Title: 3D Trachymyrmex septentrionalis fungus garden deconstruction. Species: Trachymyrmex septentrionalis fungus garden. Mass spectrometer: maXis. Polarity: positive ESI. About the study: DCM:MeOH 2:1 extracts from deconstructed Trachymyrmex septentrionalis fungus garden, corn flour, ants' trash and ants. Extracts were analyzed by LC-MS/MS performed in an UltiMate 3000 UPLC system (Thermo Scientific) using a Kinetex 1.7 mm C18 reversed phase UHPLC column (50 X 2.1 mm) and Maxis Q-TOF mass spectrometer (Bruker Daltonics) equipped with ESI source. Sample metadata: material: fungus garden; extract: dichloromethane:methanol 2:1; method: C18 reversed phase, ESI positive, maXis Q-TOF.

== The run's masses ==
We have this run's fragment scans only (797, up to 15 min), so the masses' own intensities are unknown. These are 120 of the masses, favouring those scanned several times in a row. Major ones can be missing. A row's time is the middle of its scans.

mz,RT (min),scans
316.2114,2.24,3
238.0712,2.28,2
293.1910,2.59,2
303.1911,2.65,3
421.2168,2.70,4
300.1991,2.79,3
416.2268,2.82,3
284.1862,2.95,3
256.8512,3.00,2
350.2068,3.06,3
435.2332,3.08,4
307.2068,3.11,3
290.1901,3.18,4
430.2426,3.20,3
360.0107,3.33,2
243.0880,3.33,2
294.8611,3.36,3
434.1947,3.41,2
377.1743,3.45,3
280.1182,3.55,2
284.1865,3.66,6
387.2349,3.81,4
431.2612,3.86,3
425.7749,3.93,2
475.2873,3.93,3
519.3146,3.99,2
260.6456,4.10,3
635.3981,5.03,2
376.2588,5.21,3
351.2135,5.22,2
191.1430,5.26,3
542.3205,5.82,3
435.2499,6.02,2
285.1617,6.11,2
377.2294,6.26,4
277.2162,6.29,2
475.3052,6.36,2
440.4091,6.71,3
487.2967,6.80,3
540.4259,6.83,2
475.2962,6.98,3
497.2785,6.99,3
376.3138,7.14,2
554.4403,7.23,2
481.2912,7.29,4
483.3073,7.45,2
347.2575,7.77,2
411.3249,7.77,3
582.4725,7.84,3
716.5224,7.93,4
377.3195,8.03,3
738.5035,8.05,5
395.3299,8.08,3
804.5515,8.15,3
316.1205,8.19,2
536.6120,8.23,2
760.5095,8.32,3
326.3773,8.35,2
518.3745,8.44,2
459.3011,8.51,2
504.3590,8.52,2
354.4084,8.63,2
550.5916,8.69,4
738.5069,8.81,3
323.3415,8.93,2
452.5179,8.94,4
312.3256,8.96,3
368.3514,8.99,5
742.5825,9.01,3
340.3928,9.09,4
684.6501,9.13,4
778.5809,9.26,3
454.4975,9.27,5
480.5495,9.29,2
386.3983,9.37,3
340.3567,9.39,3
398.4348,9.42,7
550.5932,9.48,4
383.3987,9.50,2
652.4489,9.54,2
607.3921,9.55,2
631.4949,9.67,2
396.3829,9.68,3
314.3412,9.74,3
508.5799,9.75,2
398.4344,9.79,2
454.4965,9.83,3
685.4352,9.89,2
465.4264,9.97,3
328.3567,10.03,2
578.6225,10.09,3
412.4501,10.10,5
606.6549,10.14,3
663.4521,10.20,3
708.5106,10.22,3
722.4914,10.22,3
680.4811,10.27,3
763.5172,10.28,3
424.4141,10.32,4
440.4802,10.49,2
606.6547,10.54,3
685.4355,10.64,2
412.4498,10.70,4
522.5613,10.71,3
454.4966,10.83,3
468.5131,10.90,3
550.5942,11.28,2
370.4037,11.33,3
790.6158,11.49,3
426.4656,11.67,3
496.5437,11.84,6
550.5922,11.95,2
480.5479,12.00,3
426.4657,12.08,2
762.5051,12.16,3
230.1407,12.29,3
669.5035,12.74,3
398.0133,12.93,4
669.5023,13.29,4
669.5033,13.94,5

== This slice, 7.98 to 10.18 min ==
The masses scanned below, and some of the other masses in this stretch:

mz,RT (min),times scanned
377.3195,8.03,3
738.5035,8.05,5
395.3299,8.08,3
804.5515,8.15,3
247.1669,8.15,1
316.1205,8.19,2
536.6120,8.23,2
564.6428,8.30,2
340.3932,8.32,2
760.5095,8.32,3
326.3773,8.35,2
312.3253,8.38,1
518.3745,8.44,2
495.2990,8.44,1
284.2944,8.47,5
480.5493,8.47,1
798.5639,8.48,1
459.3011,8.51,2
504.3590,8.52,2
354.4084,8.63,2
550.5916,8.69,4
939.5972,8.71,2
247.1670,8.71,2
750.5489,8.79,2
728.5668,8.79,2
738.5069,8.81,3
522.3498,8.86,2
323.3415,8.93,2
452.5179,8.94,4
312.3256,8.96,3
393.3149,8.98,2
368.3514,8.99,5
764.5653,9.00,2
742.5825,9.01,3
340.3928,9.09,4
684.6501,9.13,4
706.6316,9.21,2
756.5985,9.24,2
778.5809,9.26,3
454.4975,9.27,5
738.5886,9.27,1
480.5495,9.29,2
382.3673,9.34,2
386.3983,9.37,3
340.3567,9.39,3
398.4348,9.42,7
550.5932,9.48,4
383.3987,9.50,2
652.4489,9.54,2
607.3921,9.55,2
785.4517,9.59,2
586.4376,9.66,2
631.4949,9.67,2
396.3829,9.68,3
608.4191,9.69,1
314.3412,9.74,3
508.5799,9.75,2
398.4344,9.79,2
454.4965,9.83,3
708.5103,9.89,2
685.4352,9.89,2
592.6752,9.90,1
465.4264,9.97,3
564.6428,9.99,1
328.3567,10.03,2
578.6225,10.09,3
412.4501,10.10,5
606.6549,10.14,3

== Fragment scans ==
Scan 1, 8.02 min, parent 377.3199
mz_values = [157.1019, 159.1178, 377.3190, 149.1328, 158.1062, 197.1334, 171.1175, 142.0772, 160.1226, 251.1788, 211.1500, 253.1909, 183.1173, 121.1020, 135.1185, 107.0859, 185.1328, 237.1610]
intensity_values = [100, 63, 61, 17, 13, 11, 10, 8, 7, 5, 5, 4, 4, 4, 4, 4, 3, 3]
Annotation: Best ion formula, uncertain: C28H41+.
Peaks: 377.3190 = C28H41+ (precursor) | 251.1788 = C19H23+ | 211.1500 = C16H19+ | 197.1334 = C15H17+ | 183.1173 = C14H15+ | 171.1175 = C13H15+ | 159.1178 = C12H15+ | 157.1019 = C12H13+ | 149.1328 = C11H17+

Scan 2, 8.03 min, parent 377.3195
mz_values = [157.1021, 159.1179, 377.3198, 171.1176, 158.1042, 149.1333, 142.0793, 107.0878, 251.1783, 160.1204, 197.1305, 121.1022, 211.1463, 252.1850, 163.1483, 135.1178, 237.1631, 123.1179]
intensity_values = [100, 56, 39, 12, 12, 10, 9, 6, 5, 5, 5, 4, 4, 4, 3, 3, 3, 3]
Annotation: Best ion formula, uncertain: C28H41+.
Peaks: 377.3198 = C28H41+ (precursor) | 171.1176 = C13H15+ | 159.1179 = C12H15+ | 157.1021 = C12H13+ | 149.1333 = C11H17+

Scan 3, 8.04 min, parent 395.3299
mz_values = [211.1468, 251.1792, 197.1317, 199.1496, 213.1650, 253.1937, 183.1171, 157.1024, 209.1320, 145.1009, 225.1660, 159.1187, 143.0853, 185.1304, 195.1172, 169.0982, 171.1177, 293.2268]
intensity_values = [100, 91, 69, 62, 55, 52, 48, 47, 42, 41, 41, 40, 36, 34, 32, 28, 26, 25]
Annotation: Composition C28H43O+; not identified further.

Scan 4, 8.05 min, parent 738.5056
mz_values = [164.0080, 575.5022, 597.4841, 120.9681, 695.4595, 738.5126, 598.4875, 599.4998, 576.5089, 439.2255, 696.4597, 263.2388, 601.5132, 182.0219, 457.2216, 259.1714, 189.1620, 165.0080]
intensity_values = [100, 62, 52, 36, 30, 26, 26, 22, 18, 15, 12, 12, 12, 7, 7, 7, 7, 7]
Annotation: Ion C39H74NNaO8P+, likely [M+Na]+ of C39H74NO8P; structure open.
Peaks: 738.5126 = C39H74NNaO8P+ (precursor) | 696.4597 = C36H68NNaO8P+ loss of C3H6 | 599.4998 = C37H68NaO4+ | 597.4841 = C37H66NaO4+ | 439.2255 = C21H37NaO6P+ | 263.2388 = C18H31O+ | 259.1714 = C17H23O2+ | 164.0080 = C2H8NNaO4P+ | 120.9681 = C2H2O4P+

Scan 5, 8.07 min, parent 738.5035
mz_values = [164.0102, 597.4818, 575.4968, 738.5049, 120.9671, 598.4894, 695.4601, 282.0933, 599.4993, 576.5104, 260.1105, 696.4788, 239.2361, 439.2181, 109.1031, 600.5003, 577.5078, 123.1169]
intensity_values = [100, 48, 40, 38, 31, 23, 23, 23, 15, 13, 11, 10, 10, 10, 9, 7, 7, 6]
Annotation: Ion C39H74NNaO8P+, likely [M+Na]+ of C39H74NO8P; structure open. Likely class: Glycerophospholipids.
Peaks: 738.5049 = C39H74NNaO8P+ (precursor) | 695.4601 = C37H69NaO8P+ loss of C2H5N | 599.4993 = C37H68NaO4+ | 123.1169 = C9H15+

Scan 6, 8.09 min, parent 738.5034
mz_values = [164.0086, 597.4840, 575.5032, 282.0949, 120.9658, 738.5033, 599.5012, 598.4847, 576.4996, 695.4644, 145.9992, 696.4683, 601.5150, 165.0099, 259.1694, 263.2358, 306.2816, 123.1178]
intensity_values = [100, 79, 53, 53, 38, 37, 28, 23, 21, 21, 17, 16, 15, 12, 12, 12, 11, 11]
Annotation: Ion C39H74NNaO8P+, likely [M+Na]+ of C39H74NO8P; structure open. Likely class: Glycerophospholipids.
Peaks: 738.5033 = C39H74NNaO8P+ (precursor) | 695.4644 = C37H69NaO8P+ loss of C2H5N | 601.5150 = C37H70NaO4+ | 599.5012 = C37H68NaO4+ | 597.4840 = C37H66NaO4+ | 306.2816 = C20H36NO+ | 263.2358 = C16H32NaO+ | 164.0086 = C2H8NNaO4P+ | 145.9992 = C2H6NNaO3P+ | 123.1178 = C9H15+

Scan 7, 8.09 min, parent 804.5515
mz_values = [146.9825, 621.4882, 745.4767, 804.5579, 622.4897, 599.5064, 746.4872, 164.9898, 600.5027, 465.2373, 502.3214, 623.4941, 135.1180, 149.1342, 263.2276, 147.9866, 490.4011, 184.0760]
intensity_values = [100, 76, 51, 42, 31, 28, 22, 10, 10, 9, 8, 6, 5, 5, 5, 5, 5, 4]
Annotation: Tentatively the lipid PC 36:4 (C44H80NO8P, [M+Na]+).
Peaks: 804.5579 = C44H80NNaO8P+ (precursor) | 746.4872 = C41H72NaO8P+• | 745.4767 = C41H71NaO8P+ loss of C3H9N | 600.5027 = C38H66NO4+ | 184.0760 = C12H10NO+ | 146.9825 = C2H5NaO4P+ | 135.1180 = C10H15+

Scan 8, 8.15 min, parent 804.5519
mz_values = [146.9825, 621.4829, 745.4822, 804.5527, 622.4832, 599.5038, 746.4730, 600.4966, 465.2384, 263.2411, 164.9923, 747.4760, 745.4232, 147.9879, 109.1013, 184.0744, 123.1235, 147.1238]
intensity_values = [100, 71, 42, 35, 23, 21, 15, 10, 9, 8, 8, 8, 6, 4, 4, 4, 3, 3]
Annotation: Tentatively the lipid PC 36:4 (C44H80NO8P, [M+Na]+).
Peaks: 804.5527 = C44H80NNaO8P+ (precursor) | 746.4730 = C40H70NNaO8P+ loss of C4H10 | 745.4822 = C41H71NaO8P+ loss of C3H9N | 465.2384 = C23H39NaO6P+ | 164.9923 = C2H7NaO5P+ | 146.9825 = C2H5NaO4P+ | 109.1013 = C8H13+

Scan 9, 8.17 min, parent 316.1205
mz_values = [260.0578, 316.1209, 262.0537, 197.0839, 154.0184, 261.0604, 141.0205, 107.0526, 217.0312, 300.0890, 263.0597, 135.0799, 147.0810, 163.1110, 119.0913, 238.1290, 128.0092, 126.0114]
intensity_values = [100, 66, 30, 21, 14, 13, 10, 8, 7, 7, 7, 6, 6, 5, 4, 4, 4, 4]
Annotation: Likely Bumetrizole, Cc1cc(-n2nc3ccc(Cl)cc3n2)c(O)c(C(C)(C)C)c1 (C17H18ClN3O, [M+H]+).
Ranked candidates for C17H18ClN3O [M+H]+: Bumetrizole, Cc1cc(-n2nc3ccc(Cl)cc3n2)c(O)c(C(C)(C)C)c1: 0.87 | something else: 0.13
Peaks: 316.1209 = C17H19ClN3O+ (precursor) | 300.0890 = C16H15ClN3O+ loss of CH4 | 260.0578 = C13H11ClN3O+ from *c1cc(C)cc(-n2nc3ccc(Cl)cc3n2)c1O | 197.0839 = C10H14ClN2+ | 154.0184 = C8H7ClO+• | 147.0810 = C10H11O+

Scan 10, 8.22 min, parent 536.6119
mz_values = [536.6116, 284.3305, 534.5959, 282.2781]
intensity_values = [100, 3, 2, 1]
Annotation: Best ion formula, uncertain: C37H78N+.
Ranked candidates for C37H77N [M+H]+: N-methyl-N-octadecyloctadecan-1-amine, CCCCCCCCCCCCCCCCCCN(C)CCCCCCCCCCCCCCCCCC: 0.20 | something else: 0.80
Peaks: 536.6116 = C37H78N+ (precursor) | 284.3305 = C19H42N+

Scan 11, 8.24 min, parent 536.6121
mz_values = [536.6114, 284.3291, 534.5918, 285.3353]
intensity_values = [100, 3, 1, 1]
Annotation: Composition C37H78N+; not identified further. This scan alone may not settle the call.

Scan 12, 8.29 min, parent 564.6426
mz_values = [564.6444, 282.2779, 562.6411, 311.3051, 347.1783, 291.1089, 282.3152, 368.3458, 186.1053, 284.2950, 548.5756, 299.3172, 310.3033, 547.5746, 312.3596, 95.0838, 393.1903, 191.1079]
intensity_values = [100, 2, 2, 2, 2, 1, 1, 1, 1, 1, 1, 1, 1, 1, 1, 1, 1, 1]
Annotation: Best ion formula, uncertain: C39H82N+.

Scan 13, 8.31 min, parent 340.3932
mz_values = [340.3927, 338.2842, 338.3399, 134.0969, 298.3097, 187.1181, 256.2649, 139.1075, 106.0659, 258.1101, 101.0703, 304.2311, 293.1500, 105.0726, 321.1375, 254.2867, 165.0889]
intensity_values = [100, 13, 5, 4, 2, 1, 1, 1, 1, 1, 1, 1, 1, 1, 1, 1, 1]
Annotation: By mass alone: 134.0969 C9H12N+, 106.0659 C7H8N+, 101.0703 C4H9N2O+. No confident formula. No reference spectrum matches.

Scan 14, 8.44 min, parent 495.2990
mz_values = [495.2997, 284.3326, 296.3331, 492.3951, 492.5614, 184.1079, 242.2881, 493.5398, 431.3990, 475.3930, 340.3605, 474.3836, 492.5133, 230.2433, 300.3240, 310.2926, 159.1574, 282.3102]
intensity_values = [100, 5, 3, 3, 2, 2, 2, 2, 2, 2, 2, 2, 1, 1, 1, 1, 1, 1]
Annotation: Composition C29H45NaO3P+; not identified further. This ion alone may not settle the call.

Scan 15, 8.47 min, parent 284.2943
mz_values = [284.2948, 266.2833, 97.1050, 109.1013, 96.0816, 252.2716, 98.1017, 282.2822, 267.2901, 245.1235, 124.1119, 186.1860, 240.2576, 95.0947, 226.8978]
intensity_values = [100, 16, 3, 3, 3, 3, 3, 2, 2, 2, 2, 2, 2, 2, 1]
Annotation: Composition C18H38NO+; not identified further. This scan alone may not settle the call.

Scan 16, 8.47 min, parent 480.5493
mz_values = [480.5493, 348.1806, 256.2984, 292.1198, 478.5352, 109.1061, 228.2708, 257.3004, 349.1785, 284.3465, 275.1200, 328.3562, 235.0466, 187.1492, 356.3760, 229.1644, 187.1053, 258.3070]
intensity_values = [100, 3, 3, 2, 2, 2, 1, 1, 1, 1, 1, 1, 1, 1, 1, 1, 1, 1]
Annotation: Best ion formula, uncertain: C33H70N+.

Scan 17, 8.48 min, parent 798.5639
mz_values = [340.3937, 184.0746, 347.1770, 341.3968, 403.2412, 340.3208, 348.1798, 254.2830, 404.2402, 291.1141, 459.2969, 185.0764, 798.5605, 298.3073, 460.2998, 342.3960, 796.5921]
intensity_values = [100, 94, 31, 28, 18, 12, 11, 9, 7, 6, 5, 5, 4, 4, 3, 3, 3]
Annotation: Probably PC 36:4;O, C44H80NO9P, as [M+H]+.
Peaks: 798.5605 = C44H81NO9P+ (precursor) | 347.1770 = C20H28O3P+ | 340.3937 = C23H50N+ | 340.3208 = C21H42NO2+ | 291.1141 = C16H20O3P+ | 184.0746 = C5H15NO4P+

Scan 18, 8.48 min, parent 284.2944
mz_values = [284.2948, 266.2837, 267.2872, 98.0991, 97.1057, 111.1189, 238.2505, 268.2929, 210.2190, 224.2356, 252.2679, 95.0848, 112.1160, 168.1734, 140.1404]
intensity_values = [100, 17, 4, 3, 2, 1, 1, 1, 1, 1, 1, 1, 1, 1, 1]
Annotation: Ion C18H38NO+, likely [M+H]+ of C18H37NO; structure open. This scan alone may not settle the call.
Peaks: 284.2948 = C18H38NO+ (precursor) | 266.2837 = C18H36N+ loss of H2O | 252.2679 = C17H34N+ loss of CH4O

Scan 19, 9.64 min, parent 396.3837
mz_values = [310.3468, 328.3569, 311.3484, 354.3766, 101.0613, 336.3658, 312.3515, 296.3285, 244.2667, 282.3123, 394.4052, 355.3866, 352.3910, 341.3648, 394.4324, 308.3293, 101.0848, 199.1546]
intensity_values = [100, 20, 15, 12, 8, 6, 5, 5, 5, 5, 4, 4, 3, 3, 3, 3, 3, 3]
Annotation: Best ion formula, uncertain: C25H50NO2+. This scan alone may not settle the call.
Peaks: 354.3766 = C23H48NO+ loss of C2H2O | 336.3658 = C23H46N+ loss of C2H4O2 | 328.3569 = C21H46NO+ loss of C4H4O | 310.3468 = C21H44N+ loss of C4H6O2

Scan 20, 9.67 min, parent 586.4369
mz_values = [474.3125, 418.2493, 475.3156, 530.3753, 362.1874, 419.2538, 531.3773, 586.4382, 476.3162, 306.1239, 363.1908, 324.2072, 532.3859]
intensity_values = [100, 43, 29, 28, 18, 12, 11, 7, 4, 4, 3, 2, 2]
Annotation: Ion C36H61NO3P+, likely [M+H]+ of C36H60NO3P; structure open. Likely class: Benzene and substituted derivatives.
Ranked candidates for C36H60NO3P [M+H]+: CCCCN(CCCC)P(=O)(Oc1ccc(C(C)(C)C)cc1C(C)(C)C)Oc1ccc(C(C)(C)C)cc1C(C)(C)C (in silico): 0.11 | CC(C)(C)c1cc(C(C)(C)C)c(OP(N)(=O)Oc2c(C(C)(C)C)cc(C(C)(C)C)cc2C(C)(C)C)c(C(C)(C)C)c1 (in silico): 0.03 | something else: 0.86
Peaks: 586.4382 = C36H61NO3P+ (precursor) | 530.3753 = C32H53NO3P+ loss of C4H8 | 474.3125 = C28H45NO3P+ | 418.2493 = C24H37NO3P+ | 362.1874 = C20H29NO3P+

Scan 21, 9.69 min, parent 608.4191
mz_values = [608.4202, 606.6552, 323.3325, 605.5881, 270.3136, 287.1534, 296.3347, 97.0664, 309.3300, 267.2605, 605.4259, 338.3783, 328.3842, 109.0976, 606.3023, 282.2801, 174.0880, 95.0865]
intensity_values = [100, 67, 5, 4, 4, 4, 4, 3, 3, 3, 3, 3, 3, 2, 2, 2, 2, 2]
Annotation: Appears at about the same time as scan 20, and together they fit one molecule, C36H60NO3P, as [M+H]+ there and [M+Na]+ here. The ion is then C36H60NNaO3P+.

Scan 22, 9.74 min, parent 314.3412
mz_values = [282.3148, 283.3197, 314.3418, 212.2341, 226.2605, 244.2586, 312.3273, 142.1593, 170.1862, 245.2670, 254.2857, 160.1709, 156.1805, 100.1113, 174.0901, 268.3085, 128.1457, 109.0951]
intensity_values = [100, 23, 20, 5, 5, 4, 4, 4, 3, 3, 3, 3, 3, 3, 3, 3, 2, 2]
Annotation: Best ion formula, uncertain: C20H44NO+. This scan alone may not settle the call.
Peaks: 314.3418 = C20H44NO+ (precursor) | 282.3148 = C19H40N+ loss of CH4O

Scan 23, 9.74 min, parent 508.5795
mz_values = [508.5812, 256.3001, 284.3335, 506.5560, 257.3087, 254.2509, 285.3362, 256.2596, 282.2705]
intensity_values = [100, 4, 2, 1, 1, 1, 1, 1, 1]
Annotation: Composition C35H74N+; not identified further. This scan alone may not settle the call.
Ranked candidates: N-hexadecyl-N-methyloctadecan-1-amine, CCCCCCCCCCCCCCCCCCN(C)CCCCCCCCCCCCCCCC as [M+H]+: 0.22 | heptadecyl-hexadecyl-dimethylazanium, CCCCCCCCCCCCCCCCC[N+](C)(C)CCCCCCCCCCCCCCCC as [M]+: 0.03 | ethyl-dihexadecyl-methylazanium, CCCCCCCCCCCCCCCC[N+](C)(CC)CCCCCCCCCCCCCCCC as [M]+: 0.03 | something else: 0.72
Peaks: 508.5812 = C35H74N+ (precursor) | 284.3335 = C19H42N+ | 256.3001 = C17H38N+

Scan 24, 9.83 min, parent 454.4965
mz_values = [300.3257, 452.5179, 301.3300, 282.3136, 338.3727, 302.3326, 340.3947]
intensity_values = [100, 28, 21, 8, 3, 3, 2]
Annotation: Best ion formula, uncertain: C30H64NO+.
Peaks: 300.3257 = C19H42NO+

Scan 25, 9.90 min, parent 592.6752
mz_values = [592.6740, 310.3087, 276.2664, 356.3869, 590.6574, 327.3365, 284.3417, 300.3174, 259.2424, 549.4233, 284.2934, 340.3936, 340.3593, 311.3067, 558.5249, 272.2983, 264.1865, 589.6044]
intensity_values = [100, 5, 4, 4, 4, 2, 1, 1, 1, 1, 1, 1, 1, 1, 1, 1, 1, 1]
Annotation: Best ion formula, uncertain: C41H86N+. This scan alone may not settle the call.

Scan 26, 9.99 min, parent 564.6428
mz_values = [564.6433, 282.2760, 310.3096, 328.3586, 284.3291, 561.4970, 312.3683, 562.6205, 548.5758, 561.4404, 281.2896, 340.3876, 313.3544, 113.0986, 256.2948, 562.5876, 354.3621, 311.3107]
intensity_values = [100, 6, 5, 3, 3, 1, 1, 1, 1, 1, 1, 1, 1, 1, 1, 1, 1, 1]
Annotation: Best ion formula, uncertain: C39H82N+.

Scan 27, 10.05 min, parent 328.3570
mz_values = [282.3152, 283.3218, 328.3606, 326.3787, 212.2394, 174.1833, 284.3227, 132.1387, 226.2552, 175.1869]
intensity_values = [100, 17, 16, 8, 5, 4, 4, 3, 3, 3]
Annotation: Ion C21H46NO+, likely [M+H]+ of C21H45NO; structure open. This scan alone may not settle the call.
Peaks: 328.3606 = C21H46NO+ (precursor) | 282.3152 = C19H40N+ loss of C2H6O | 212.2394 = C14H30N+

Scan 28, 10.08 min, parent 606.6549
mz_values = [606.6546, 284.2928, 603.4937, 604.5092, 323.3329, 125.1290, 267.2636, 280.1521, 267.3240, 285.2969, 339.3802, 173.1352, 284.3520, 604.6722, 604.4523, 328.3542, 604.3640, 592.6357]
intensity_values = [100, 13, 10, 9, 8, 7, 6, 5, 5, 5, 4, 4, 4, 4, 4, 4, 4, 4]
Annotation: Reads as siloxane background ion. This scan alone may not settle the call.

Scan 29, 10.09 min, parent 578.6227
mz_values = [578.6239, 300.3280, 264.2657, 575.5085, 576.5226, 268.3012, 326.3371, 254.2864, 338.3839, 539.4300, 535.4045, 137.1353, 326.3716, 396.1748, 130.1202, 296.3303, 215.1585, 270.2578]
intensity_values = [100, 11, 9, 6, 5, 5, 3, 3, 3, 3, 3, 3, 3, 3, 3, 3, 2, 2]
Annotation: Best ion formula, uncertain: C39H80NO+.

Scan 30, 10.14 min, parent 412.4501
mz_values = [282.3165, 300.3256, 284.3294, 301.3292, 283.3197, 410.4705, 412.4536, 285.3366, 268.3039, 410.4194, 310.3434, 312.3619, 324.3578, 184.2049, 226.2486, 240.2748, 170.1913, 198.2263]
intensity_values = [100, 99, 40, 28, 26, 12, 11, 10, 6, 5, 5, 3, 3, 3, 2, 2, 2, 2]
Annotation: Best ion formula, uncertain: C27H58NO+. This scan alone may not settle the call.
Peaks: 412.4536 = C27H58NO+ (precursor) | 300.3256 = C19H42NO+ | 282.3165 = C19H40N+

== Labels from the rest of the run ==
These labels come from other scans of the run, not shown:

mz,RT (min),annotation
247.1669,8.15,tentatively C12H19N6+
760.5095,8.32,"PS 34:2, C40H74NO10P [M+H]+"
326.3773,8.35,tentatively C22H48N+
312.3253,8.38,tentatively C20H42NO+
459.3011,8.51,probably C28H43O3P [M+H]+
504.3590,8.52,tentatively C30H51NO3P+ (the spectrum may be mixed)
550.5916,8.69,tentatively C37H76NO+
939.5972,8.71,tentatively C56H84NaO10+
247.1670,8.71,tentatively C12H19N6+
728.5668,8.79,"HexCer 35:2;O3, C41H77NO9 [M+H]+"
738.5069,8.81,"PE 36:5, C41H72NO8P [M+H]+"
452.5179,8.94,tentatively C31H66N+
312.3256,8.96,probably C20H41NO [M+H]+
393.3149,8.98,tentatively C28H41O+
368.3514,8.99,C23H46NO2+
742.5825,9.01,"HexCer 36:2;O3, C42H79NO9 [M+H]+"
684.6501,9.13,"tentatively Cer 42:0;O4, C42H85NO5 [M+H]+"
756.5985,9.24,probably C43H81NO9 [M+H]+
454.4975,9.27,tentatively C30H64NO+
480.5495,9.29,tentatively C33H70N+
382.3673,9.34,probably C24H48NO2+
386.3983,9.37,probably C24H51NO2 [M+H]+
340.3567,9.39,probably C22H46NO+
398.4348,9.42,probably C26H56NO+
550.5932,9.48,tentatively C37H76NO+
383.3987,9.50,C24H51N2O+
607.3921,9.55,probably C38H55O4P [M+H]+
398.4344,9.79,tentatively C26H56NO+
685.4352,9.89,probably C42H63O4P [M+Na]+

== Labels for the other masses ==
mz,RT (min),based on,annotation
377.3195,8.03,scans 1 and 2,tentatively C28H41+
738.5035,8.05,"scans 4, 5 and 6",probably C39H74NO8P [M+Na]+
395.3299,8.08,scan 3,probably C28H43O+
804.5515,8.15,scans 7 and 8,"tentatively PC 36:4, C44H80NO8P [M+Na]+"
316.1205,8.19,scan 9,"likely Bumetrizole, C17H18ClN3O [M+H]+, usually a lab contaminant"
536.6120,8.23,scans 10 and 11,tentatively C37H78N+
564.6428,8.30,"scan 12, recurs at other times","tentatively C39H82N+ (perhaps background, or a peak's tail)"
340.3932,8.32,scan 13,no label
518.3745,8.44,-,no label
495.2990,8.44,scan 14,probably C29H45NaO3P+
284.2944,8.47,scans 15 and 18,probably C18H37NO [M+H]+
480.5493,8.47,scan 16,tentatively C33H70N+
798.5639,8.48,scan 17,"likely PC 36:4;O, C44H80NO9P [M+H]+"
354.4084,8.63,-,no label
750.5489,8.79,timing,probably [M+Na]+ of the molecule that gives 728.5668 (HexCer 35:2;O3)
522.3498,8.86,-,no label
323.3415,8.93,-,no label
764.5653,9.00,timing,probably [M+Na]+ of the molecule that gives 742.5825 (HexCer 36:2;O3)
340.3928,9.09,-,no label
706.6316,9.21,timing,probably [M+Na]+ of the molecule that gives 684.6501 (tentatively Cer 42:0;O4)
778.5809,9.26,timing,probably [M+Na]+ of the molecule that gives 756.5985 (C43H81NO9)
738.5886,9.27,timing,probably [M+H-H2O]+ of the molecule that gives 756.5985 (C43H81NO9)
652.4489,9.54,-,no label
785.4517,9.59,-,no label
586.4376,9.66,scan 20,probably C36H60NO3P [M+H]+
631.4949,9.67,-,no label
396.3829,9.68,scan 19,tentatively C25H50NO2+
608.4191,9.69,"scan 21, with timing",probably [M+Na]+ of the molecule that gives 586.4376 (C36H60NO3P)
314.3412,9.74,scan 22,tentatively C20H44NO+
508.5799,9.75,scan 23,probably C35H74N+
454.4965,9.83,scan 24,tentatively C30H64NO+
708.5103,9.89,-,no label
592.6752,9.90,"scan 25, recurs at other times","tentatively C41H86N+ (perhaps background, or a peak's tail)"
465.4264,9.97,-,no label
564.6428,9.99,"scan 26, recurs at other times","tentatively C39H82N+ (perhaps background, or a peak's tail)"
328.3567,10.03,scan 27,probably C21H45NO [M+H]+
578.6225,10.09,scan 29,tentatively C39H80NO+
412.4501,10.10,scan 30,tentatively C27H58NO+
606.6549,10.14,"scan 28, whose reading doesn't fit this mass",no label

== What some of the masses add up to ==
- At 8.79 min, 2 masses probably come from one molecule, HexCer 35:2;O3 (C41H77NO9): 728.5668 [M+H]+ and 750.5489 [M+Na]+.
- At 9.01 min, 2 masses probably come from one molecule, HexCer 36:2;O3 (C42H79NO9): 742.5825 [M+H]+ and 764.5653 [M+Na]+.
- At 9.13 min, 2 masses probably come from one molecule, tentatively Cer 42:0;O4 (C42H85NO5): 684.6501 [M+H]+ and 706.6316 [M+Na]+.
- At 9.24 min, 3 masses probably come from one molecule, C43H81NO9: 756.5985 [M+H]+, 778.5809 [M+Na]+ and 738.5886 [M+H-H2O]+.
- At 9.66 min, 2 masses probably come from one molecule, C36H60NO3P: 586.4376 [M+H]+ and 608.4191 [M+Na]+.